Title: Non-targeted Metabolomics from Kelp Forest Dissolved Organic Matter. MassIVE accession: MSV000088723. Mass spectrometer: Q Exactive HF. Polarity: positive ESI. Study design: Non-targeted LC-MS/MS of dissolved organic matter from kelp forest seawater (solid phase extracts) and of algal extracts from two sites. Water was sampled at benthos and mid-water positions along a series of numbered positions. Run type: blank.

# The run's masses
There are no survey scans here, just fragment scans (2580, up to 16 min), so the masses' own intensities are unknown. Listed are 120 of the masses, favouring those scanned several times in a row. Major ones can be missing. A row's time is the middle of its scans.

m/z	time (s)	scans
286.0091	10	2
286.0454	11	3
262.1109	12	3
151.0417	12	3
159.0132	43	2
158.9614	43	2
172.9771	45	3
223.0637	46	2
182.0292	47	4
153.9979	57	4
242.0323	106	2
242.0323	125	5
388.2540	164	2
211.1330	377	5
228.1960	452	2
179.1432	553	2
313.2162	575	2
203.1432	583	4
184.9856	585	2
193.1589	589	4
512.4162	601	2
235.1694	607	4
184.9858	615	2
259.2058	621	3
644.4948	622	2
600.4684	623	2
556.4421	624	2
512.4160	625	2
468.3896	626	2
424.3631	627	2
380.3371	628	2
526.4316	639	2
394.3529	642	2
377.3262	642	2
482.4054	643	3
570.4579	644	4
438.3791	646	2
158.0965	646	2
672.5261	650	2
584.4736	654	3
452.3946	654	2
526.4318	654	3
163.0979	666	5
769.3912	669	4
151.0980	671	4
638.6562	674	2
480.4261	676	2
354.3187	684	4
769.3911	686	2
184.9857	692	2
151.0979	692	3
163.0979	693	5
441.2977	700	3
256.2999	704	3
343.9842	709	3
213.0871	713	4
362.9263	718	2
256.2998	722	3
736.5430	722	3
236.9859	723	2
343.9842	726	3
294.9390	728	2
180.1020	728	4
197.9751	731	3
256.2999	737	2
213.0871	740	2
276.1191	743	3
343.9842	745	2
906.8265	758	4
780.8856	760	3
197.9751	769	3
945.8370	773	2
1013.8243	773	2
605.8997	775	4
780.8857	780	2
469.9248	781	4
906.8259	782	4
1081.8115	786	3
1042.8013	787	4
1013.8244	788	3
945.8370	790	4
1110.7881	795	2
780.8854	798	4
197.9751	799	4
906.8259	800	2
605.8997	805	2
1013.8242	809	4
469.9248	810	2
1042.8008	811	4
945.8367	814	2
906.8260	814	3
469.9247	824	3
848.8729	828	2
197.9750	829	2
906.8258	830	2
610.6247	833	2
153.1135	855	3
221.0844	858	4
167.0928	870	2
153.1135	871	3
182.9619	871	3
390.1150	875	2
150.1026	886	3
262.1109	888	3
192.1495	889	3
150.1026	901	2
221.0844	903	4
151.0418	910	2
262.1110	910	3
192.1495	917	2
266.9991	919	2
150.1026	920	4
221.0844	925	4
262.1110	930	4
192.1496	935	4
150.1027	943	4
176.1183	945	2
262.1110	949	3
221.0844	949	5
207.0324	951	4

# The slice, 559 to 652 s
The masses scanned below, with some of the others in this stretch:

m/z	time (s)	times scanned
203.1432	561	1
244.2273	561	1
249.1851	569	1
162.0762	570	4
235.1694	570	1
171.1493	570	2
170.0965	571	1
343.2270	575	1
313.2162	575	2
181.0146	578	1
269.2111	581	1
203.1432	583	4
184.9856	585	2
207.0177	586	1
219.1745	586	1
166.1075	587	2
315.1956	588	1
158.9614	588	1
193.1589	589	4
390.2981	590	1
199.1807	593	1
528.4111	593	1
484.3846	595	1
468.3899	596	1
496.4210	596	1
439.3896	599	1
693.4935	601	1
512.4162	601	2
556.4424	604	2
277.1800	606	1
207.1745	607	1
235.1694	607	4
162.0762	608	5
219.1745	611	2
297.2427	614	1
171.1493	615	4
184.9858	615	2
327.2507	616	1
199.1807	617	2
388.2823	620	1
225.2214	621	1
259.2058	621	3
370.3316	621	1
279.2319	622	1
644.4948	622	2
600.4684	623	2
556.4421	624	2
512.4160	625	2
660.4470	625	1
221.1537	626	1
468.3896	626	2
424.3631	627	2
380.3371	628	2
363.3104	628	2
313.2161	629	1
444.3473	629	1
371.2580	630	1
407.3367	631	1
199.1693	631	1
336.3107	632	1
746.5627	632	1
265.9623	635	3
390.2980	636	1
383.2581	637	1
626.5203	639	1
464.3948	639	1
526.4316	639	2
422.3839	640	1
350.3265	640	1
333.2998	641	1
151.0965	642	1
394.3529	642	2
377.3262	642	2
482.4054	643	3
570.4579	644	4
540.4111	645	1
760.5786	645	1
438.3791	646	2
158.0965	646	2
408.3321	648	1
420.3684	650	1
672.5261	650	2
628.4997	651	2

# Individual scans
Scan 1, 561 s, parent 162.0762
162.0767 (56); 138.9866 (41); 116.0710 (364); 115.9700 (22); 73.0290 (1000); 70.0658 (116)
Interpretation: The ion is C6H12NO4+. (p = 0.99).
Peak formulas, by exact mass:
  m/z 70.0658 C4H8N+
  m/z 73.0290 C3H5O2+
  m/z 116.0710 C5H10NO2+
  m/z 162.0767 precursor

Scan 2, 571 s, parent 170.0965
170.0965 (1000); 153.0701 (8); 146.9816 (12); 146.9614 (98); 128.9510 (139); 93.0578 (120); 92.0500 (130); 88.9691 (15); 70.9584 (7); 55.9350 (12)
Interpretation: The ion is C12H12N+.

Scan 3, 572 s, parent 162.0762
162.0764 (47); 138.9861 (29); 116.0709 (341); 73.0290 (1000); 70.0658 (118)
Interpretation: The ion is C6H12NO4+. (p = 0.99).
Peak formulas, by exact mass:
  m/z 70.0658 C4H8N+
  m/z 73.0290 C3H5O2+
  m/z 116.0709 C5H10NO2+
  m/z 162.0764 precursor

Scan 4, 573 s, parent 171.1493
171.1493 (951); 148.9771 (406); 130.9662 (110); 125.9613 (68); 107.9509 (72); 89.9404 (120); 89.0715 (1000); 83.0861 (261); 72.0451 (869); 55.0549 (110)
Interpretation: Likely formula C9H18N2O ([M+H]+, ion C9H19N2O+). (p = 0.96).
Peak formulas, by exact mass:
  m/z 55.0549 C4H7+
  m/z 72.0451 C3H6NO+
  m/z 83.0861 C6H11+
  m/z 89.0715 C3H9N2O+
  m/z 171.1493 precursor
Chance of each structure for C9H18N2O [M+H]+:
  3-Cyclohexyl-1,1-dimethylurea, CN(C)C(=O)NC1CCCCC1 0.50
  something else 0.50

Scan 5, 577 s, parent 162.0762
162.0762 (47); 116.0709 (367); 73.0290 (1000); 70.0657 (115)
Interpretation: The ion is C6H12NO4+. (p = 0.99).
Peak formulas, by exact mass:
  m/z 70.0657 C4H8N+
  m/z 73.0290 C3H5O2+
  m/z 116.0709 C5H10NO2+
  m/z 162.0762 precursor

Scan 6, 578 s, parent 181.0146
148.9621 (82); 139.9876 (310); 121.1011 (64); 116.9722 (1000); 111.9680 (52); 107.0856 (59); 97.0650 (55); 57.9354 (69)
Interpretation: Likely inorganic or metal-containing ion. (p = 0.80)

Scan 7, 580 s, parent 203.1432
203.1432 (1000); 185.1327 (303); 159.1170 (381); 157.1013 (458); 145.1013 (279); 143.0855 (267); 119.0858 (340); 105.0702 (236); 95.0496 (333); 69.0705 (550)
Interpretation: The ion is C14H19O+. (p = 1.00).
Peak formulas, by exact mass:
  m/z 69.0705 C5H9+
  m/z 95.0496 C6H7O+
  m/z 105.0702 C8H9+
  m/z 119.0858 C9H11+
  m/z 143.0855 C11H11+
  m/z 145.1013 C11H13+
  m/z 157.1013 C12H13+
  m/z 159.1170 C12H15+
  m/z 185.1327 C14H17+
  m/z 203.1432 precursor

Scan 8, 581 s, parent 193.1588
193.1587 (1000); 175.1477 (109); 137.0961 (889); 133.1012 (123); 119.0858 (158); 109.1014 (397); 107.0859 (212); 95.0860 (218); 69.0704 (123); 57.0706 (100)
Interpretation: Likely formula C13H20O ([M+H]+, ion C13H21O+). (p = 0.79).
Peak formulas, by exact mass:
  m/z 57.0706 C4H9+
  m/z 69.0704 C5H9+
  m/z 95.0860 C7H11+
  m/z 107.0859 C8H11+
  m/z 109.1014 C8H13+
  m/z 119.0858 C9H11+
  m/z 133.1012 C10H13+
  m/z 137.0961 C9H13O+
  m/z 175.1477 C13H19+
  m/z 193.1587 precursor
Chance of each structure for C13H20O [M+H]+:
  beta-ionone, CC(=O)C=CC1=C(C)CCCC1(C)C 0.29
  2-methyl-3-(2,6,6-trimethylcyclohex-2-en-1-yl)prop-2-enal, CC(C=O)=CC1C(C)=CCCC1(C)C 0.04
  3a,6-dimethyl-6a-propan-2-yl-3,4-dihydro-1H-pentalen-2-one, CC1=CCC2(C)CC(=O)CC12C(C)C 0.04
  CC(C)=C1CCC2(C)CC(=O)CC12C 0.03
  something else 0.60

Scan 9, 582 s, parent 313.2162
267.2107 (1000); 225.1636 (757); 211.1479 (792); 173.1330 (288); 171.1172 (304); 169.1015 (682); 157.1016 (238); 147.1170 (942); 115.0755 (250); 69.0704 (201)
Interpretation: The ion is C21H29O2+. (p = 1.00). Class: Prenol lipids.
Peak formulas, by exact mass:
  m/z 69.0704 C5H9+
  m/z 115.0755 C6H11O2+
  m/z 147.1170 C11H15+
  m/z 157.1016 C12H13+
  m/z 169.1015 C13H13+
  m/z 171.1172 C13H15+
  m/z 173.1330 C13H17+
  m/z 211.1479 C16H19+
  m/z 225.1636 C17H21+
  m/z 267.2107 C20H27+

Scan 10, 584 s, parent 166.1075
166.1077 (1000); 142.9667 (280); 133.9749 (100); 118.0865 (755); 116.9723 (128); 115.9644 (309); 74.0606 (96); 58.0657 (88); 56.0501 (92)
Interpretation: The ion is C6H16NO4+. (p = 0.93).
Peak formulas, by exact mass:
  m/z 56.0501 C3H6N+
  m/z 58.0657 C3H8N+
  m/z 74.0606 C3H8NO+
  m/z 118.0865 C5H12NO2+
  m/z 166.1077 precursor
Chance of each structure for C6H15NO4 [M+H]+:
  2-hydroxy-N,N-bis(2-hydroxyethyl)ethanamine oxide, [O-][N+](CCO)(CCO)CCO 0.48
  something else 0.52

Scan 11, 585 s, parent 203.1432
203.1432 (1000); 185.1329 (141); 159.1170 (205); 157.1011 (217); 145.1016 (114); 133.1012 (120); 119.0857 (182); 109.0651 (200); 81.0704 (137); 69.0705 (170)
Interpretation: The ion is C14H19O+. (p = 1.00).
Peak formulas, by exact mass:
  m/z 69.0705 C5H9+
  m/z 81.0704 C6H9+
  m/z 109.0651 C7H9O+
  m/z 119.0857 C9H11+
  m/z 133.1012 C10H13+
  m/z 145.1016 C11H13+
  m/z 157.1011 C12H13+
  m/z 159.1170 C12H15+
  m/z 185.1329 C14H17+
  m/z 203.1432 precursor

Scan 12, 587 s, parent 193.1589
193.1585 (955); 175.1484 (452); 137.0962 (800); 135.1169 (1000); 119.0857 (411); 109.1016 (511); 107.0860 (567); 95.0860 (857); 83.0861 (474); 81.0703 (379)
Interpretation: Likely formula C13H20O ([M+H]+, ion C13H21O+). (p = 0.80).
Peak formulas, by exact mass:
  m/z 81.0703 C6H9+
  m/z 83.0861 C6H11+
  m/z 95.0860 C7H11+
  m/z 107.0860 C8H11+
  m/z 109.1016 C8H13+
  m/z 119.0857 C9H11+
  m/z 135.1169 C10H15+
  m/z 137.0962 C9H13O+
  m/z 175.1484 C13H19+
  m/z 193.1585 precursor
Chance of each structure for C13H20O [M+H]+:
  beta-ionone, CC(=O)C=CC1=C(C)CCCC1(C)C 0.29
  2-methyl-3-(2,6,6-trimethylcyclohex-2-en-1-yl)prop-2-enal, CC(C=O)=CC1C(C)=CCCC1(C)C 0.04
  3a,6-dimethyl-6a-propan-2-yl-3,4-dihydro-1H-pentalen-2-one, CC1=CCC2(C)CC(=O)CC12C(C)C 0.04
  CC(C)=C1CCC2(C)CC(=O)CC12C 0.03
  something else 0.60

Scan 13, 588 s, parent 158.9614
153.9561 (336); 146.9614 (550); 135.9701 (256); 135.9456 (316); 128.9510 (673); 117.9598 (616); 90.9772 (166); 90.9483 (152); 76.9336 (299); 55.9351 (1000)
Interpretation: Likely salt cluster ion. (p = 0.80)

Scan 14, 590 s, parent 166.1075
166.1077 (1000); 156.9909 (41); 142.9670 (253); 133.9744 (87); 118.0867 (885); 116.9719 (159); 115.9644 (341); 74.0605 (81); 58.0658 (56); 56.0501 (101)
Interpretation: The ion is C6H16NO4+. (p = 0.93).
Peak formulas, by exact mass:
  m/z 56.0501 C3H6N+
  m/z 58.0658 C3H8N+
  m/z 74.0605 C3H8NO+
  m/z 118.0867 C5H12NO2+
  m/z 166.1077 precursor
Chance of each structure for C6H15NO4 [M+H]+:
  2-hydroxy-N,N-bis(2-hydroxyethyl)ethanamine oxide, [O-][N+](CCO)(CCO)CCO 0.48
  something else 0.52

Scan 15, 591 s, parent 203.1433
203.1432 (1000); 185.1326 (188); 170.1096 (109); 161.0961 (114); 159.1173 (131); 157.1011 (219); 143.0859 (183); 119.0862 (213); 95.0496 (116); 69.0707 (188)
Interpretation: The ion is C14H19O+. (p = 1.00).
Peak formulas, by exact mass:
  m/z 69.0707 C5H9+
  m/z 95.0496 C6H7O+
  m/z 119.0862 C9H11+
  m/z 143.0859 C11H11+
  m/z 157.1011 C12H13+
  m/z 159.1173 C12H15+
  m/z 161.0961 C11H13O+
  m/z 170.1096 C13H14+•
  m/z 185.1326 C14H17+
  m/z 203.1432 precursor

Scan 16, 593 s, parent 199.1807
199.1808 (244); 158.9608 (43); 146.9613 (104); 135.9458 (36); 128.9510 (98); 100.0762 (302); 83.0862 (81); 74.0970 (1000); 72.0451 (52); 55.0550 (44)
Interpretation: Likely formula C11H22N2O ([M+H]+, ion C11H23N2O+). (p = 0.97). Class: Organic carbonic acids and derivatives.
Peak formulas, by exact mass:
  m/z 55.0550 C4H7+
  m/z 72.0451 C3H6NO+
  m/z 74.0970 C4H12N+
  m/z 83.0862 C6H11+
  m/z 100.0762 C5H10NO+
  m/z 199.1808 precursor

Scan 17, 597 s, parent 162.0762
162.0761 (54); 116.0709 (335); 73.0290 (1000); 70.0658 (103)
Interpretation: The ion is C6H12NO4+. (p = 0.99).
Peak formulas, by exact mass:
  m/z 70.0658 C4H8N+
  m/z 73.0290 C3H5O2+
  m/z 116.0709 C5H10NO2+
  m/z 162.0761 precursor

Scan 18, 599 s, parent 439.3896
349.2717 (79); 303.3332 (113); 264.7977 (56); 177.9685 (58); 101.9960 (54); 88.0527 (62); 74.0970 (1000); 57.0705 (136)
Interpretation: Ion formula probably C26H51N2O3+. (p = 0.81).
Peak formulas, by exact mass:
  m/z 57.0705 C4H9+
  m/z 74.0970 C4H12N+

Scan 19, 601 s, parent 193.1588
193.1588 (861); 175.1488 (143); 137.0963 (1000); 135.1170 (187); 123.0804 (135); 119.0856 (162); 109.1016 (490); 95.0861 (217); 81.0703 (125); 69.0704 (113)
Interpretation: Likely formula C13H20O ([M+H]+, ion C13H21O+). (p = 0.79).
Peak formulas, by exact mass:
  m/z 69.0704 C5H9+
  m/z 81.0703 C6H9+
  m/z 95.0861 C7H11+
  m/z 109.1016 C8H13+
  m/z 119.0856 C9H11+
  m/z 123.0804 C8H11O+
  m/z 135.1170 C10H15+
  m/z 137.0963 C9H13O+
  m/z 175.1488 C13H19+
  m/z 193.1588 precursor
Chance of each structure for C13H20O [M+H]+:
  beta-ionone, CC(=O)C=CC1=C(C)CCCC1(C)C 0.29
  2-methyl-3-(2,6,6-trimethylcyclohex-2-en-1-yl)prop-2-enal, CC(C=O)=CC1C(C)=CCCC1(C)C 0.04
  3a,6-dimethyl-6a-propan-2-yl-3,4-dihydro-1H-pentalen-2-one, CC1=CCC2(C)CC(=O)CC12C(C)C 0.04
  CC(C)=C1CCC2(C)CC(=O)CC12C 0.03
  something else 0.60

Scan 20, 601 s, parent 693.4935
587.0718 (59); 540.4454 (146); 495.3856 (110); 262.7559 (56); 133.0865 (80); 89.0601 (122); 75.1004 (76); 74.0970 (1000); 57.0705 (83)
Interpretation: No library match. No confident formula.

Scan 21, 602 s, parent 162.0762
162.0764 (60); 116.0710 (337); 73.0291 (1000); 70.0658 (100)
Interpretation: The ion is C6H12NO4+. (p = 0.99).
Peak formulas, by exact mass:
  m/z 70.0658 C4H8N+
  m/z 73.0291 C3H5O2+
  m/z 116.0710 C5H10NO2+
  m/z 162.0764 precursor

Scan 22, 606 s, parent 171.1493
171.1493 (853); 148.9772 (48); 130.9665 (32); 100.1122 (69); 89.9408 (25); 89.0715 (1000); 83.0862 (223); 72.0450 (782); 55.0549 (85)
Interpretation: Likely formula C9H18N2O ([M+H]+, ion C9H19N2O+). (p = 0.90).
Peak formulas, by exact mass:
  m/z 55.0549 C4H7+
  m/z 72.0450 C3H6NO+
  m/z 83.0862 C6H11+
  m/z 89.0715 C3H9N2O+
  m/z 100.1122 C6H14N+
  m/z 171.1493 precursor
Chance of each structure for C9H18N2O [M+H]+:
  3-Cyclohexyl-1,1-dimethylurea, CN(C)C(=O)NC1CCCCC1 0.14
  something else 0.86

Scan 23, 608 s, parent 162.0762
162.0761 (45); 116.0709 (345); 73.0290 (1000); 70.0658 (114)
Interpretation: The ion is C6H12NO4+. (p = 0.99).
Peak formulas, by exact mass:
  m/z 70.0658 C4H8N+
  m/z 73.0290 C3H5O2+
  m/z 116.0709 C5H10NO2+
  m/z 162.0761 precursor

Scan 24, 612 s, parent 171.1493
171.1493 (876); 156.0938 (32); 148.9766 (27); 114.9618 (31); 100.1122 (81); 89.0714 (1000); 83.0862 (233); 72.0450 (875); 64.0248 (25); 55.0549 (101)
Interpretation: Likely formula C9H18N2O ([M+H]+, ion C9H19N2O+). (p = 0.90).
Peak formulas, by exact mass:
  m/z 55.0549 C4H7+
  m/z 72.0450 C3H6NO+
  m/z 83.0862 C6H11+
  m/z 89.0714 C3H9N2O+
  m/z 100.1122 C6H14N+
  m/z 171.1493 precursor
Chance of each structure for C9H18N2O [M+H]+:
  3-Cyclohexyl-1,1-dimethylurea, CN(C)C(=O)NC1CCCCC1 0.14
  something else 0.86

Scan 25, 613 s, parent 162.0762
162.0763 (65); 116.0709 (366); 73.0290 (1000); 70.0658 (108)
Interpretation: The ion is C6H12NO4+. (p = 0.99).
Peak formulas, by exact mass:
  m/z 70.0658 C4H8N+
  m/z 73.0290 C3H5O2+
  m/z 116.0709 C5H10NO2+
  m/z 162.0763 precursor

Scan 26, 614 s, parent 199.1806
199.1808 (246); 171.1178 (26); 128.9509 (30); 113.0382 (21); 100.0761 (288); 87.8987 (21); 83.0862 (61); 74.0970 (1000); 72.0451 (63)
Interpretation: Likely formula C11H22N2O ([M+H]+, ion C11H23N2O+). (p = 0.96). Class: Organic carbonic acids and derivatives.
Peak formulas, by exact mass:
  m/z 72.0451 C3H6NO+
  m/z 74.0970 C4H12N+
  m/z 83.0862 C6H11+
  m/z 100.0761 C5H10NO+
  m/z 199.1808 precursor
Chance of each structure for C11H22N2O [M+H]+:
  3-cyclohexyl-1,1-diethylurea, CCN(CC)C(=O)NC1CCCCC1 0.20
  something else 0.80

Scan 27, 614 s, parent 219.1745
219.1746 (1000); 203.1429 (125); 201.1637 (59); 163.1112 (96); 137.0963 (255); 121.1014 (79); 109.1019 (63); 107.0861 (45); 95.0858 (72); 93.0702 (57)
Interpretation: The ion is C15H23O+. (p = 1.00).
Peak formulas, by exact mass:
  m/z 93.0702 C7H9+
  m/z 95.0858 C7H11+
  m/z 107.0861 C8H11+
  m/z 109.1019 C8H13+
  m/z 121.1014 C9H13+
  m/z 137.0963 C9H13O+
  m/z 201.1637 C15H21+
  m/z 203.1429 C14H19O+
  m/z 219.1746 precursor

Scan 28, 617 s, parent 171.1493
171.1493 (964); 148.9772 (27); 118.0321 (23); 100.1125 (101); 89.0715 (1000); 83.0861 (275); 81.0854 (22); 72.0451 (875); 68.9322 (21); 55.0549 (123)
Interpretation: Likely formula C9H18N2O ([M+H]+, ion C9H19N2O+). (p = 0.90).
Peak formulas, by exact mass:
  m/z 55.0549 C4H7+
  m/z 72.0451 C3H6NO+
  m/z 83.0861 C6H11+
  m/z 89.0715 C3H9N2O+
  m/z 100.1125 C6H14N+
  m/z 171.1493 precursor
Chance of each structure for C9H18N2O [M+H]+:
  3-Cyclohexyl-1,1-dimethylurea, CN(C)C(=O)NC1CCCCC1 0.14
  something else 0.86

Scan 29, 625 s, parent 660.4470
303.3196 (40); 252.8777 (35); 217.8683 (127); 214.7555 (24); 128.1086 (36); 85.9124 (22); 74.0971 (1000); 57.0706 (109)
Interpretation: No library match. Ranked ion formulas (unconfirmed): C38H62NO8+, score 0.25.

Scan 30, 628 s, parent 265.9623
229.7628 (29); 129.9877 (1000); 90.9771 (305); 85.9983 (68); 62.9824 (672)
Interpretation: Likely inorganic or metal-containing ion. (p = 0.80)

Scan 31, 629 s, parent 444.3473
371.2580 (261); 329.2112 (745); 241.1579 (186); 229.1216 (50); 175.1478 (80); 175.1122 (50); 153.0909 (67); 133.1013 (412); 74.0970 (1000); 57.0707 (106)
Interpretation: Likely formula C28H45NO3 ([M+H]+, ion C28H46NO3+). (p = 0.81).
Peak formulas, by exact mass:
  m/z 57.0707 C4H9+
  m/z 74.0970 C4H12N+
  m/z 133.1013 C10H13+
  m/z 153.0909 C9H13O2+
  m/z 175.1122 C12H15O+
  m/z 175.1478 C13H19+
  m/z 329.2112 C21H29O3+
Chance of each structure for C28H45NO3 [M+H]+:
  CC(C)CNC(=O)CCC(C)C1CCC2C3C(=O)CC4CC(=O)CCC4(C)C3CCC12C (in silico) 0.15
  CC1CC2NC(=O)C=CC2(C)C2CCC3(C)C(C(C)CCC(=O)OC(C)(C)C)CCC3C12 0.03
  something else 0.82

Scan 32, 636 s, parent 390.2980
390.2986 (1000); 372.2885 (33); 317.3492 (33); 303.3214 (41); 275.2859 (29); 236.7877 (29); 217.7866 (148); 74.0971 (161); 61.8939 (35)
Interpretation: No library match. No confident formula. Neutral losses: H2O to 372.2885.

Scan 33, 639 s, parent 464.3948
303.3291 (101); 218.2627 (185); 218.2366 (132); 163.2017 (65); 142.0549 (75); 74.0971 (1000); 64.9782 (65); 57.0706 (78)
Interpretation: Ion formula probably C25H54NO6+. This ion alone may not settle the call. (p = 0.83).
Peak formulas, by exact mass:
  m/z 57.0706 C4H9+
  m/z 74.0971 C4H12N+

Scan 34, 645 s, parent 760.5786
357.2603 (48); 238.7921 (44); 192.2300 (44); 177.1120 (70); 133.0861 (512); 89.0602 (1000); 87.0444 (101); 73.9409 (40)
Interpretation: [M+NH4]+ of C38H78O13; a weak lead is CCCCCCCCCCCCCCOCCOCCOCCOCCOCCOCCOCCOCCOCCOCCOCCOCCO or something close to it. (p = 0.64). Class: Organooxygen compounds.
Peak formulas, by exact mass:
  m/z 87.0444 C4H7O2+
  m/z 89.0602 C4H9O2+
  m/z 133.0861 C6H13O3+
  m/z 177.1120 C8H17O4+

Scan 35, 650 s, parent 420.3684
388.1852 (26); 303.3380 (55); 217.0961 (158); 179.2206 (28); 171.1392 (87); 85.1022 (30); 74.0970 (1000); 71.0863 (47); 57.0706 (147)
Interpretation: Ion formula probably C23H50NO5+. (p = 0.61).
Peak formulas, by exact mass:
  m/z 57.0706 C4H9+
  m/z 71.0863 C5H11+
  m/z 171.1392 C10H19O2+

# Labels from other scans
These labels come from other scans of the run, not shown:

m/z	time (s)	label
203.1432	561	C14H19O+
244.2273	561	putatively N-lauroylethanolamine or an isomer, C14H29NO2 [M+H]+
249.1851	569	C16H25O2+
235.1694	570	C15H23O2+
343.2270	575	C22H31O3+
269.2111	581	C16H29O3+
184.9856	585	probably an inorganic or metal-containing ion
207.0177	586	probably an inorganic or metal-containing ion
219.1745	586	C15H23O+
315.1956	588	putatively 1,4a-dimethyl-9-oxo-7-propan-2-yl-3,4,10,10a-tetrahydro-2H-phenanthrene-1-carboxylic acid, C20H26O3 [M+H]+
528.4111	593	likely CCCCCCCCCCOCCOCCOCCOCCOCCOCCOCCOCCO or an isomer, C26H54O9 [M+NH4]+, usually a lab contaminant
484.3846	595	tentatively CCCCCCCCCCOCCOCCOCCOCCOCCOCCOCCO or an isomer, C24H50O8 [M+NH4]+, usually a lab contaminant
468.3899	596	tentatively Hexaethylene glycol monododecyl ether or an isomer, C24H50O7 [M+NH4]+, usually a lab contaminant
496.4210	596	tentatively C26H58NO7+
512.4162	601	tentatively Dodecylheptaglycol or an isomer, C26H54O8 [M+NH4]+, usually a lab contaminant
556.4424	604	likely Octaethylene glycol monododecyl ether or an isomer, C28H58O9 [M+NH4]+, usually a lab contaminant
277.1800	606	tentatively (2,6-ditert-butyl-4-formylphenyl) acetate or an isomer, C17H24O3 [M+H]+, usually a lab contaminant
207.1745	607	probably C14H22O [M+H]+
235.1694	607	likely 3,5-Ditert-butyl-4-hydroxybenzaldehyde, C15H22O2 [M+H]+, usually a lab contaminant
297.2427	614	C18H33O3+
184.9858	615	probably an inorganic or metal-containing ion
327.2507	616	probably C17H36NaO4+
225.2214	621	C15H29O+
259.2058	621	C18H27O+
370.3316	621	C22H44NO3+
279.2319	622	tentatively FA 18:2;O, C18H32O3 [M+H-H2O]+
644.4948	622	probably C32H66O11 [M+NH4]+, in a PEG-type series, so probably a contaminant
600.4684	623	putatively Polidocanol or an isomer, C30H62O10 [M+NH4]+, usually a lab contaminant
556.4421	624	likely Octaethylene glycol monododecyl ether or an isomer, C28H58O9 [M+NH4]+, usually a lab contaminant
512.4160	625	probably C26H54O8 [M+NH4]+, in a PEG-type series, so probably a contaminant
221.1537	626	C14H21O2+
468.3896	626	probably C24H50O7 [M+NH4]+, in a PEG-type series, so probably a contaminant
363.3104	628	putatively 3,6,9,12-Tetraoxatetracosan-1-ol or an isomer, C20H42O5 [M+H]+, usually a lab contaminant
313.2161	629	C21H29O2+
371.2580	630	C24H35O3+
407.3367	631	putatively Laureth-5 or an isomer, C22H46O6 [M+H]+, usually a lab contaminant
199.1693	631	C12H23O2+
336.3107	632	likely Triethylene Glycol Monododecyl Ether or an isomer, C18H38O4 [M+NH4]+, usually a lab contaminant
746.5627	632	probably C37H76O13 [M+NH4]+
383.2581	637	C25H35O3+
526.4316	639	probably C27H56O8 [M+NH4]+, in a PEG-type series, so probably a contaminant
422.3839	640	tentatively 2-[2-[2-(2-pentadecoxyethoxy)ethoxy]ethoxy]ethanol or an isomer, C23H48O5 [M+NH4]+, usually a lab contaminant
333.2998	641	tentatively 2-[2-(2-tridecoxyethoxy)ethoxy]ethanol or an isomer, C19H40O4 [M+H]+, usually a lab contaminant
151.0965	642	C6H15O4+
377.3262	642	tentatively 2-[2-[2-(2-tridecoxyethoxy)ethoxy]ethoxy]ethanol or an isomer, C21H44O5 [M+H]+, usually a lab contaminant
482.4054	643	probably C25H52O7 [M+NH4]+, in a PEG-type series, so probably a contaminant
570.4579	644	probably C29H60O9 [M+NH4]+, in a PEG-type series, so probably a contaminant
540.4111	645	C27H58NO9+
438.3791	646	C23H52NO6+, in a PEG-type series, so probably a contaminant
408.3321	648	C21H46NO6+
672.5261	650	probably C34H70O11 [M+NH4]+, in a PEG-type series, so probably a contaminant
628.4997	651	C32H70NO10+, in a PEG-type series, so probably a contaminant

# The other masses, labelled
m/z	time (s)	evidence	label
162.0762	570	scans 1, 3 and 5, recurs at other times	C6H12NO4+ (perhaps background, or a peak's tail)
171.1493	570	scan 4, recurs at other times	probably C9H18N2O [M+H]+ (perhaps background, or a peak's tail)
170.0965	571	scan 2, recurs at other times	probably C12H12N+ (perhaps background, or a peak's tail)
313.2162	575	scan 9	C21H29O2+
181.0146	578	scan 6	probably an inorganic or metal-containing ion
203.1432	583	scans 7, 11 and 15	C14H19O+
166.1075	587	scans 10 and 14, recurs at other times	C6H16NO4+ (perhaps background, or a peak's tail)
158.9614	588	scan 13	probably a salt cluster ion
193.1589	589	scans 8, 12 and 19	probably C13H20O [M+H]+
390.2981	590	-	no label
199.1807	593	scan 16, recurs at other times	probably C11H22N2O [M+H]+ (perhaps background, or a peak's tail)
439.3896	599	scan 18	tentatively C26H51N2O3+
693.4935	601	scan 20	no label
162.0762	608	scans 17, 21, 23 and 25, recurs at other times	C6H12NO4+ (perhaps background, or a peak's tail)
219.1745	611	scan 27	C15H23O+
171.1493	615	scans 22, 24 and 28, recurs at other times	probably C9H18N2O [M+H]+ (perhaps background, or a peak's tail)
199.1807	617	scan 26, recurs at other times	probably C11H22N2O [M+H]+ (perhaps background, or a peak's tail)
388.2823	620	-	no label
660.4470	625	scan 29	no label
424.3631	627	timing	probably [M+NH4]+ of the molecule that gives 407.3367 (putatively Laureth-5 or an isomer), usually a lab contaminant
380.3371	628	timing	probably [M+NH4]+ of the molecule that gives 363.3104 (putatively 3,6,9,12-Tetraoxatetracosan-1-ol or an isomer), usually a lab contaminant
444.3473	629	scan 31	probably C28H45NO3 [M+H]+
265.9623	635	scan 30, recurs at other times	probably an inorganic or metal-containing ion (perhaps background, or a peak's tail)
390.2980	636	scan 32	no label
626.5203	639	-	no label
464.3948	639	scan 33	tentatively C25H54NO6+
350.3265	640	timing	probably [M+NH4]+ of the molecule that gives 333.2998 (tentatively 2-[2-(2-tridecoxyethoxy)ethoxy]ethanol or an isomer), usually a lab contaminant
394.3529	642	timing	probably [M+NH4]+ of the molecule that gives 377.3262 (C21H44O5), usually a lab contaminant
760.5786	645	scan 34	tentatively CCCCCCCCCCCCCCOCCOCCOCCOCCOCCOCCOCCOCCOCCOCCOCCOCCO or an isomer, C38H78O13 [M+NH4]+, usually a lab contaminant
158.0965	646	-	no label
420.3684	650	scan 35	tentatively C23H50NO5+

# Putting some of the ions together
- At 628 s, 2 masses probably come from one molecule, putatively 3,6,9,12-Tetraoxatetracosan-1-ol or an isomer (C20H42O5), usually a lab contaminant: 363.3104 [M+H]+ and 380.3371 [M+NH4]+.
- At 631 s, 2 masses probably come from one molecule, putatively Laureth-5 or an isomer (C22H46O6), usually a lab contaminant: 407.3367 [M+H]+ and 424.3631 [M+NH4]+.
- At 641 s, 2 masses probably come from one molecule, tentatively 2-[2-(2-tridecoxyethoxy)ethoxy]ethanol or an isomer (C19H40O4), usually a lab contaminant: 333.2998 [M+H]+ and 350.3265 [M+NH4]+.
- At 642 s, 2 masses probably come from one molecule, tentatively 2-[2-[2-(2-tridecoxyethoxy)ethoxy]ethoxy]ethanol or an isomer (C21H44O5), usually a lab contaminant: 377.3262 [M+H]+ and 394.3529 [M+NH4]+.